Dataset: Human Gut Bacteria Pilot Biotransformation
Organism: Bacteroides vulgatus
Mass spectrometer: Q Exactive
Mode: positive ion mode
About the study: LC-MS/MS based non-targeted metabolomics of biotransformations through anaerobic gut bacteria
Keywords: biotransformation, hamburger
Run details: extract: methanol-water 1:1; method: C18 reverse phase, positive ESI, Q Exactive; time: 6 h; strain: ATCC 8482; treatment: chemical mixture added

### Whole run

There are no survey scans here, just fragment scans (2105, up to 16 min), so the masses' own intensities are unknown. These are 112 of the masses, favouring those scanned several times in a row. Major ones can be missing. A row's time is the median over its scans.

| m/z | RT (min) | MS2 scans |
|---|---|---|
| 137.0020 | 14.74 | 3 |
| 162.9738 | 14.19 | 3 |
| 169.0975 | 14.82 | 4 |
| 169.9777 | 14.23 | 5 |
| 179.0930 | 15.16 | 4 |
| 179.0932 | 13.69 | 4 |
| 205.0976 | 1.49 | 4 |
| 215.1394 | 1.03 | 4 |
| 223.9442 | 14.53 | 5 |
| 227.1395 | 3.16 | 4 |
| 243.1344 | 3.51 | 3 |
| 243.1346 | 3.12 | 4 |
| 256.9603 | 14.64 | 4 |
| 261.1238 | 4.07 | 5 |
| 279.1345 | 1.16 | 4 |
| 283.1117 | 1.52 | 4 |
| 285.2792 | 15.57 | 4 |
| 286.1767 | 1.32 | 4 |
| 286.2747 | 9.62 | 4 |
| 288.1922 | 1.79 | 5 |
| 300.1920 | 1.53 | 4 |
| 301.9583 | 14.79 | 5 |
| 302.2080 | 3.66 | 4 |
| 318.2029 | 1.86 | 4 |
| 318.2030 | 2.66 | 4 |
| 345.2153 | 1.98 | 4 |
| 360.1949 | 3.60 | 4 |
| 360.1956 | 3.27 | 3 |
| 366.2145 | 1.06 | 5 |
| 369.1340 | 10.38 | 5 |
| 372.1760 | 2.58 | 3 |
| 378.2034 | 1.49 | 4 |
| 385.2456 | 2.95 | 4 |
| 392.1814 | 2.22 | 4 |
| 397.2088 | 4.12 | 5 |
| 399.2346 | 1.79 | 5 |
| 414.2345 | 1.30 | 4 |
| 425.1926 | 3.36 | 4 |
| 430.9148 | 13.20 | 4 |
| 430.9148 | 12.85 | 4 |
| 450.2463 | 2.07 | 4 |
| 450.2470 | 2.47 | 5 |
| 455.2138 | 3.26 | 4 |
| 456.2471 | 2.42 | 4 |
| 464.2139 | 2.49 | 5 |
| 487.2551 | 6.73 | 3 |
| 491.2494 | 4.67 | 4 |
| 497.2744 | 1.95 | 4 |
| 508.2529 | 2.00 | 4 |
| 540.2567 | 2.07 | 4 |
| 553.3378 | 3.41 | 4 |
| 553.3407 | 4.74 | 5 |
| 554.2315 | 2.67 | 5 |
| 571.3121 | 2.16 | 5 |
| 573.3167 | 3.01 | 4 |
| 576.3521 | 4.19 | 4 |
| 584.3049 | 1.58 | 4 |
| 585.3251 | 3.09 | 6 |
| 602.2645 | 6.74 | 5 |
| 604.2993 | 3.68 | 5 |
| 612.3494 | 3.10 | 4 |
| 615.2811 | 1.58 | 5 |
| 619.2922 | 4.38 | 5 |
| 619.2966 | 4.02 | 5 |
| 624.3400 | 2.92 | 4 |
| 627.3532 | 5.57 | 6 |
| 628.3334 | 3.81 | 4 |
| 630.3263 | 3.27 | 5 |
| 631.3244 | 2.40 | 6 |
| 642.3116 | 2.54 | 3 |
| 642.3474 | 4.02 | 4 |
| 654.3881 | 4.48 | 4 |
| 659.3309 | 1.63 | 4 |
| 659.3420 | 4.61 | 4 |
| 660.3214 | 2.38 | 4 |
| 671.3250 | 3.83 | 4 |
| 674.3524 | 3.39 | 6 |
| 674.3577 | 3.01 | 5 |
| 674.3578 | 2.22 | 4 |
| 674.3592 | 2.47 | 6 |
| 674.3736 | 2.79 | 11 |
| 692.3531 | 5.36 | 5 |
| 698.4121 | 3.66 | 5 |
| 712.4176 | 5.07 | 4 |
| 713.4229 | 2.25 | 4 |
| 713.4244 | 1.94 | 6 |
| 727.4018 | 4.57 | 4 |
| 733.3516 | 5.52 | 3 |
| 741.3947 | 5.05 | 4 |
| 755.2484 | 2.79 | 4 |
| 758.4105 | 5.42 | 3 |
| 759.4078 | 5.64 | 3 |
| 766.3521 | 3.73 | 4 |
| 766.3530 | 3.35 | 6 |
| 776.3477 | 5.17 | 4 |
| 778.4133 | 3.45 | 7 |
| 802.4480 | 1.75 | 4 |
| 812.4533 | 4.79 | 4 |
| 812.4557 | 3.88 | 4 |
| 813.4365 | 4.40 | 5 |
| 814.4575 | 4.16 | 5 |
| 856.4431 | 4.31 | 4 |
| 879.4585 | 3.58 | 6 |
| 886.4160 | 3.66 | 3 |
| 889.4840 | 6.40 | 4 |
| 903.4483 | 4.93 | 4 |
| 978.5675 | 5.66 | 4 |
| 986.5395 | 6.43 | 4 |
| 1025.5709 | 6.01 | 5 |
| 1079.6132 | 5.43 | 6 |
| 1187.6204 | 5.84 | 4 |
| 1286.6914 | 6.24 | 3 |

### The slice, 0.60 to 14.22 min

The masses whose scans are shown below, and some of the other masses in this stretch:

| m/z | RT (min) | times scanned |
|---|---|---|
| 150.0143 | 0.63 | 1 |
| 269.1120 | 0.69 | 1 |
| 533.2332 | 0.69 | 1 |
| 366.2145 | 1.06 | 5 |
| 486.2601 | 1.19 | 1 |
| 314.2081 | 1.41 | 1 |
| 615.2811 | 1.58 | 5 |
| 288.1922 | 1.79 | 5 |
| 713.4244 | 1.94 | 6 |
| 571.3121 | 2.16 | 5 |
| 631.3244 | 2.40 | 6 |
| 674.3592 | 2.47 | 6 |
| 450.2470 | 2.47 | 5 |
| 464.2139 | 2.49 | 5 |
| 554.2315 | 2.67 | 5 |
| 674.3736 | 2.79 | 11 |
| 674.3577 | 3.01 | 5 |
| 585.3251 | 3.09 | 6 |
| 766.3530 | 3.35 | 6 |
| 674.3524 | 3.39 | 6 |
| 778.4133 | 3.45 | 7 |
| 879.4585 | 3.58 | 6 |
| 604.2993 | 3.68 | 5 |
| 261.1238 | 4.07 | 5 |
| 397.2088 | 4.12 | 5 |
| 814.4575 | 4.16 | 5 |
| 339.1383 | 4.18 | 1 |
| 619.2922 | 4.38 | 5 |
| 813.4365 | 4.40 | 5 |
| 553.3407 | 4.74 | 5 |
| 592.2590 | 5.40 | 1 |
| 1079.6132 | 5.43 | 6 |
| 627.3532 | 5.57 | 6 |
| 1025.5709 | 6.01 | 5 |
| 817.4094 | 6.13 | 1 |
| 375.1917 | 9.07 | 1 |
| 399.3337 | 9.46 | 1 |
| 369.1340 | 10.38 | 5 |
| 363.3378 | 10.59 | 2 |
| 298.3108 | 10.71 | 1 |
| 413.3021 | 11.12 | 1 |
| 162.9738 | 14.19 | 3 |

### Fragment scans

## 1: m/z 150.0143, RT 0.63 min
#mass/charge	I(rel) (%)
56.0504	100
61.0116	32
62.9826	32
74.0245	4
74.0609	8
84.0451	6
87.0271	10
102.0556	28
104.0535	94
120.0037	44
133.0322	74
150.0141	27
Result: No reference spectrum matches. No confident formula. Neutral losses: CH2O to 120.0037.

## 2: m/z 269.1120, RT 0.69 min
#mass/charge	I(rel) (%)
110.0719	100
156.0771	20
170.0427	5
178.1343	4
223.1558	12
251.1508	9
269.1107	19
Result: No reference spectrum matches. No confident formula. Low-mass fragments fit 110.0719 C5H8N3+. Possible markers: 110.0719 (histidine immonium).

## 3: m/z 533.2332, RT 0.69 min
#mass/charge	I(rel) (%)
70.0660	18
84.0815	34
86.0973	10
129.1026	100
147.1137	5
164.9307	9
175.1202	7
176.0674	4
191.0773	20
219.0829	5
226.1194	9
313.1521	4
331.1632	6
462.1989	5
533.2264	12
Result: C22H34N6NaO8+; most likely C22H34N6O8 as [M+Na]+. No structure assigned. Another ion of the same compound would help confirm this.
Peak assignments: 70.0660: C4H8N+ | 84.0815: C5H10N+ | 86.0973: C5H12N+ | 129.1026: C6H13N2O+ | 147.1137: C6H15N2O2+ | 176.0674: C5H10N3O4+ | 191.0773: C5H11N4O4+ | 226.1194: C10H16N3O3+ | 313.1521: C13H21N4O5+

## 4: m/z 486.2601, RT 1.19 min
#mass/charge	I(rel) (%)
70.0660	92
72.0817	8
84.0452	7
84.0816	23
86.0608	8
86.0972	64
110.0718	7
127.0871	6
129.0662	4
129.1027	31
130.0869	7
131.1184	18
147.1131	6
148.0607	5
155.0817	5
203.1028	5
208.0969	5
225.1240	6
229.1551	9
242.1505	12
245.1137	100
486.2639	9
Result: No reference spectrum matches. No confident formula. Low-mass fragments fit 155.0817 C7H11N2O2+, 147.1131 C6H15N2O2+, 131.1184 C6H15N2O+, 130.0869 C6H12NO2+, 129.1027 C6H13N2O+, 127.0871 C6H11N2O+, 110.0718 C5H8N3+, 86.0972 C5H12N+, 86.0608 C4H8NO+, 84.0816 C5H10N+, 84.0452 C4H6NO+. Possible markers: 86.0972 (leucine or isoleucine immonium), 84.0816 (lysine or pipecolate immonium).

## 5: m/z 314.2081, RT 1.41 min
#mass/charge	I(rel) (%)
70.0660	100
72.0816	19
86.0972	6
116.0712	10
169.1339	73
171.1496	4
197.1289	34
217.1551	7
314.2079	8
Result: Likely Pro-Val-Val, CC(C)C(NC(=O)C(NC(=O)C1CCCN1)C(C)C)C(=O)O or a close isomer (C15H27N3O4, [M+H]+).
Peak assignments: 70.0660: C4H8N+ | 72.0816: C4H10N+ | 86.0972: C5H12N+ | 116.0712: C5H10NO2+ | 169.1339: C9H17N2O+ | 171.1496: C9H19N2O+ | 197.1289: C10H17N2O2+ | 217.1551: C10H21N2O3+ (loss of C5H7NO) | 314.2079: C15H28N3O4+ precursor

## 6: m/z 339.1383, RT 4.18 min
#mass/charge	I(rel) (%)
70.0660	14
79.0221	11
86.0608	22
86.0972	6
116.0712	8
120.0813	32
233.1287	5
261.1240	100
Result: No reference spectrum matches. Ranked ion formulas (unconfirmed): C16H23N2O4S+, score 0.84. The first would be C16H22N2O4S as [M+H]+. Assuming C16H23N2O4S+: fragments: 261.1240 C14H17N2O3+, 233.1287 C13H17N2O2+, 120.0813 C8H10N+, 116.0712 C5H10NO2+, 86.0972 C5H12N+, 86.0608 C4H8NO+, 79.0221 C2H7OS+, 70.0660 C4H8N+.

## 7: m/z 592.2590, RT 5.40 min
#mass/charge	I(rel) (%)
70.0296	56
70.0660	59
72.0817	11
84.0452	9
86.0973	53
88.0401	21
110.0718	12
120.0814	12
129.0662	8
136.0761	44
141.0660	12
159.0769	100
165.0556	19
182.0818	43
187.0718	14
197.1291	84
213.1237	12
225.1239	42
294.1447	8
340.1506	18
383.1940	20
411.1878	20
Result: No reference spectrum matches. No confident formula. Low-mass fragments fit 159.0769 C6H11N2O3+, 141.0660 C6H9N2O2+, 136.0761 C8H10NO+, 129.0662 C5H9N2O2+, 120.0814 C8H10N+, 110.0718 C5H8N3+, 88.0401 C3H6NO2+, 86.0973 C5H12N+. Possible markers: 136.0761 (tyrosine immonium), 86.0973 (leucine or isoleucine immonium).

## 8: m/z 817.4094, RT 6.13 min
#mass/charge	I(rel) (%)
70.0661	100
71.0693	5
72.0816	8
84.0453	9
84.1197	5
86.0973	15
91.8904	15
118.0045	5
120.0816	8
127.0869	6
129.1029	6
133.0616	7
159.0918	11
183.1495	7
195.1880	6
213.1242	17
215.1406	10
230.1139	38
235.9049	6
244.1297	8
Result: C36H58N8NaO12+; most likely C36H58N8O12 as [M+Na]+. No structure assigned. Another ion of the same compound would help confirm this.
Peak assignments: 70.0661: C4H8N+ | 72.0816: C4H10N+ | 84.0453: C4H6NO+ | 86.0973: C5H12N+ | 120.0816: C8H10N+ | 127.0869: C6H11N2O+ | 129.1029: C6H13N2O+ | 133.0616: C4H9N2O3+ | 159.0918: C10H11N2+ | 183.1495: C10H19N2O+ | 213.1242: C10H17N2O3+

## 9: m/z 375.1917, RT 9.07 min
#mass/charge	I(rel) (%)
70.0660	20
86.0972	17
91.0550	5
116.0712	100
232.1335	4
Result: C20H27N2O5+; most likely C20H26N2O5 as [M+H]+. No structure assigned. Class: Carboxylic acids and derivatives.
Candidates for C20H26N2O5 [M+H]+, with the chance of each: CC(C)CC(=O)C(=O)NC(Cc1ccccc1)C(=O)N1CCCC1C(=O)O (in silico): 0.11 | CCC(C)C(=O)C(=O)NC(Cc1ccccc1)C(=O)N1CCCC1C(=O)O (in silico): 0.08 | something else: 0.81
Peak assignments: 70.0660: C4H8N+ | 86.0972: C5H12N+ | 91.0550: C7H7+ | 116.0712: C5H10NO2+ | 232.1335: C14H18NO2+

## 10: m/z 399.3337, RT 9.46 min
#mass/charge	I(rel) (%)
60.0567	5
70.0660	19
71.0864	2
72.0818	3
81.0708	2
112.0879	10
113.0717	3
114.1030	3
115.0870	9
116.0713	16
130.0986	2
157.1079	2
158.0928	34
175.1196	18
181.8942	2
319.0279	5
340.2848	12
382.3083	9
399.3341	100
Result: C21H43N4O3+; most likely C21H42N4O3 as [M+H]+. No structure assigned. Class: Carboxylic acids and derivatives.
Peak assignments: 70.0660: C4H8N+ | 71.0864: C5H11+ | 72.0818: C4H10N+ | 81.0708: C6H9+ | 112.0879: C5H10N3+ | 113.0717: C5H9N2O+ | 114.1030: C5H12N3+ | 115.0870: C5H11N2O+ | 116.0713: C5H10NO2+ | 130.0986: C5H12N3O+ | 158.0928: C6H12N3O2+ | 175.1196: C6H15N4O2+ | 382.3083: C21H40N3O3+ (loss of NH3) | 399.3341: C21H43N4O3+ precursor

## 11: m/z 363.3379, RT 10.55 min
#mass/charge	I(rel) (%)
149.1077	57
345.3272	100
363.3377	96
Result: C23H43N2O+; most likely C23H42N2O as [M+H]+. No structure assigned.
Peak assignments: 149.1077: C9H13N2+ | 345.3272: C23H41N2+ (loss of H2O) | 363.3377: C23H43N2O+ precursor

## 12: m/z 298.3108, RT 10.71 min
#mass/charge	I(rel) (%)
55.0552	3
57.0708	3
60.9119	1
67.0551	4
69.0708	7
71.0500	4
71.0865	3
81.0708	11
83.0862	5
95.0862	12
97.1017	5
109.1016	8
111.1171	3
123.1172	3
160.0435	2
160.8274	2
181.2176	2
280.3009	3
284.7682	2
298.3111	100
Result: Composition C19H40NO+; not identified further.
Peak assignments: 55.0552: C4H7+ | 57.0708: C4H9+ | 67.0551: C5H7+ | 69.0708: C5H9+ | 71.0500: C4H7O+ | 71.0865: C5H11+ | 81.0708: C6H9+ | 83.0862: C6H11+ | 95.0862: C7H11+ | 97.1017: C7H13+ | 109.1016: C8H13+ | 111.1171: C8H15+ | 123.1172: C9H15+ | 280.3009: C19H38N+ (loss of H2O) | 298.3111: C19H40NO+ precursor

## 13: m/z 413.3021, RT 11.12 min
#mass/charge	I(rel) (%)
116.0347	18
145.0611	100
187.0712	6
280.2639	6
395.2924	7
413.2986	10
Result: Composition C22H41N2O5+; not identified further. Another ion of the same compound would help confirm this.
Peak assignments: 116.0347: C4H6NO3+ | 145.0611: C5H9N2O3+ | 187.0712: C7H11N2O4+ | 280.2639: C18H34NO+ | 395.2924: C22H39N2O4+ (loss of H2O) | 413.2986: C22H41N2O5+ precursor

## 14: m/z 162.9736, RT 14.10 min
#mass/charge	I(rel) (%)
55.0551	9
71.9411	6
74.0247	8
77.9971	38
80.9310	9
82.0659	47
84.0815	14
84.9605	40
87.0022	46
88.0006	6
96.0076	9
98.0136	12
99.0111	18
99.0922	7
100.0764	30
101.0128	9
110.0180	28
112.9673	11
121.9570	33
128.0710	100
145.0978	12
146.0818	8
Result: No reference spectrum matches. No confident formula.

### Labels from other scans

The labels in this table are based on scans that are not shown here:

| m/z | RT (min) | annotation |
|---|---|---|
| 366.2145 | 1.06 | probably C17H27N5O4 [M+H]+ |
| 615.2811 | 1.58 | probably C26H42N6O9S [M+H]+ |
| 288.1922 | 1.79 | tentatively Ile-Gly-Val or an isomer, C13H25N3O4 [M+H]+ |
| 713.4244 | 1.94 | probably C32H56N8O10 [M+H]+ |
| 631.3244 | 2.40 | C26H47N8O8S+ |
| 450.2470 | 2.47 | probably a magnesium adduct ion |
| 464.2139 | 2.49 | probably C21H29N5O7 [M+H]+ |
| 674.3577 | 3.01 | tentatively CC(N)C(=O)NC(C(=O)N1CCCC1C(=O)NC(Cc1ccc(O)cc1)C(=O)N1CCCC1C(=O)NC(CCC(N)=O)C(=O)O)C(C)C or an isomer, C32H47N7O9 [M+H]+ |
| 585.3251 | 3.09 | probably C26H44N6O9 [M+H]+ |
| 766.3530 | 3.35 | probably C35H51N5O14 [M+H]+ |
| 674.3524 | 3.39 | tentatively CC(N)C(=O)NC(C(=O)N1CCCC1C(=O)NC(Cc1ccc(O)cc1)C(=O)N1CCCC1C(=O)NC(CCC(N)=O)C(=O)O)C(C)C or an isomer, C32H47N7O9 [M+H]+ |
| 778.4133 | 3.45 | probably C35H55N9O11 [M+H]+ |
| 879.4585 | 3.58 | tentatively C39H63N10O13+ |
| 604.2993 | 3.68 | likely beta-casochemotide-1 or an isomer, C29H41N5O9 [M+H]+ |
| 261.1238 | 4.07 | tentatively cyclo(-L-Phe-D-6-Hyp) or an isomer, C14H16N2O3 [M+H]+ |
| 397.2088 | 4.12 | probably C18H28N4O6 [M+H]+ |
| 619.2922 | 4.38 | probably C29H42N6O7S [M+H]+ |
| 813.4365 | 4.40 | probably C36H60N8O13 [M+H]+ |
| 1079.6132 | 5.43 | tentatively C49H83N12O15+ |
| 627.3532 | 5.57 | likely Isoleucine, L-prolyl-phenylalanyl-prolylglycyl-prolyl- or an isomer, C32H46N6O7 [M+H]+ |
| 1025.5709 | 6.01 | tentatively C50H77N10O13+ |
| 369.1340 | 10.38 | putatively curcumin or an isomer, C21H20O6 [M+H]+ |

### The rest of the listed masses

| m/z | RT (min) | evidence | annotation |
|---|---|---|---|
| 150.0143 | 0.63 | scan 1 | unknown |
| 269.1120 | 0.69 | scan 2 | unknown |
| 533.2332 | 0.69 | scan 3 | probably C22H34N6O8 [M+Na]+ |
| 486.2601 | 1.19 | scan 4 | unknown |
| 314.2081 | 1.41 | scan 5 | likely Pro-Val-Val or an isomer, C15H27N3O4 [M+H]+ |
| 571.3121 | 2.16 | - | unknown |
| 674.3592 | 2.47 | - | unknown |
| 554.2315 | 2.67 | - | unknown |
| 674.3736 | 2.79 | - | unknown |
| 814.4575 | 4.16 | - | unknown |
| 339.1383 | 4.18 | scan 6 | unknown |
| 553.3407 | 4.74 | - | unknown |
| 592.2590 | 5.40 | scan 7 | unknown |
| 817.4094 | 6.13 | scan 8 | probably C36H58N8O12 [M+Na]+ |
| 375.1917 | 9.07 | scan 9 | probably C20H26N2O5 [M+H]+ |
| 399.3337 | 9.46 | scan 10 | probably C21H42N4O3 [M+H]+ |
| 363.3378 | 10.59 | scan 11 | probably C23H42N2O [M+H]+ |
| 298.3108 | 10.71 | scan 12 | C19H40NO+ |
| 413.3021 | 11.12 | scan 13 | probably C22H41N2O5+ |
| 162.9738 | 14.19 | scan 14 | unknown |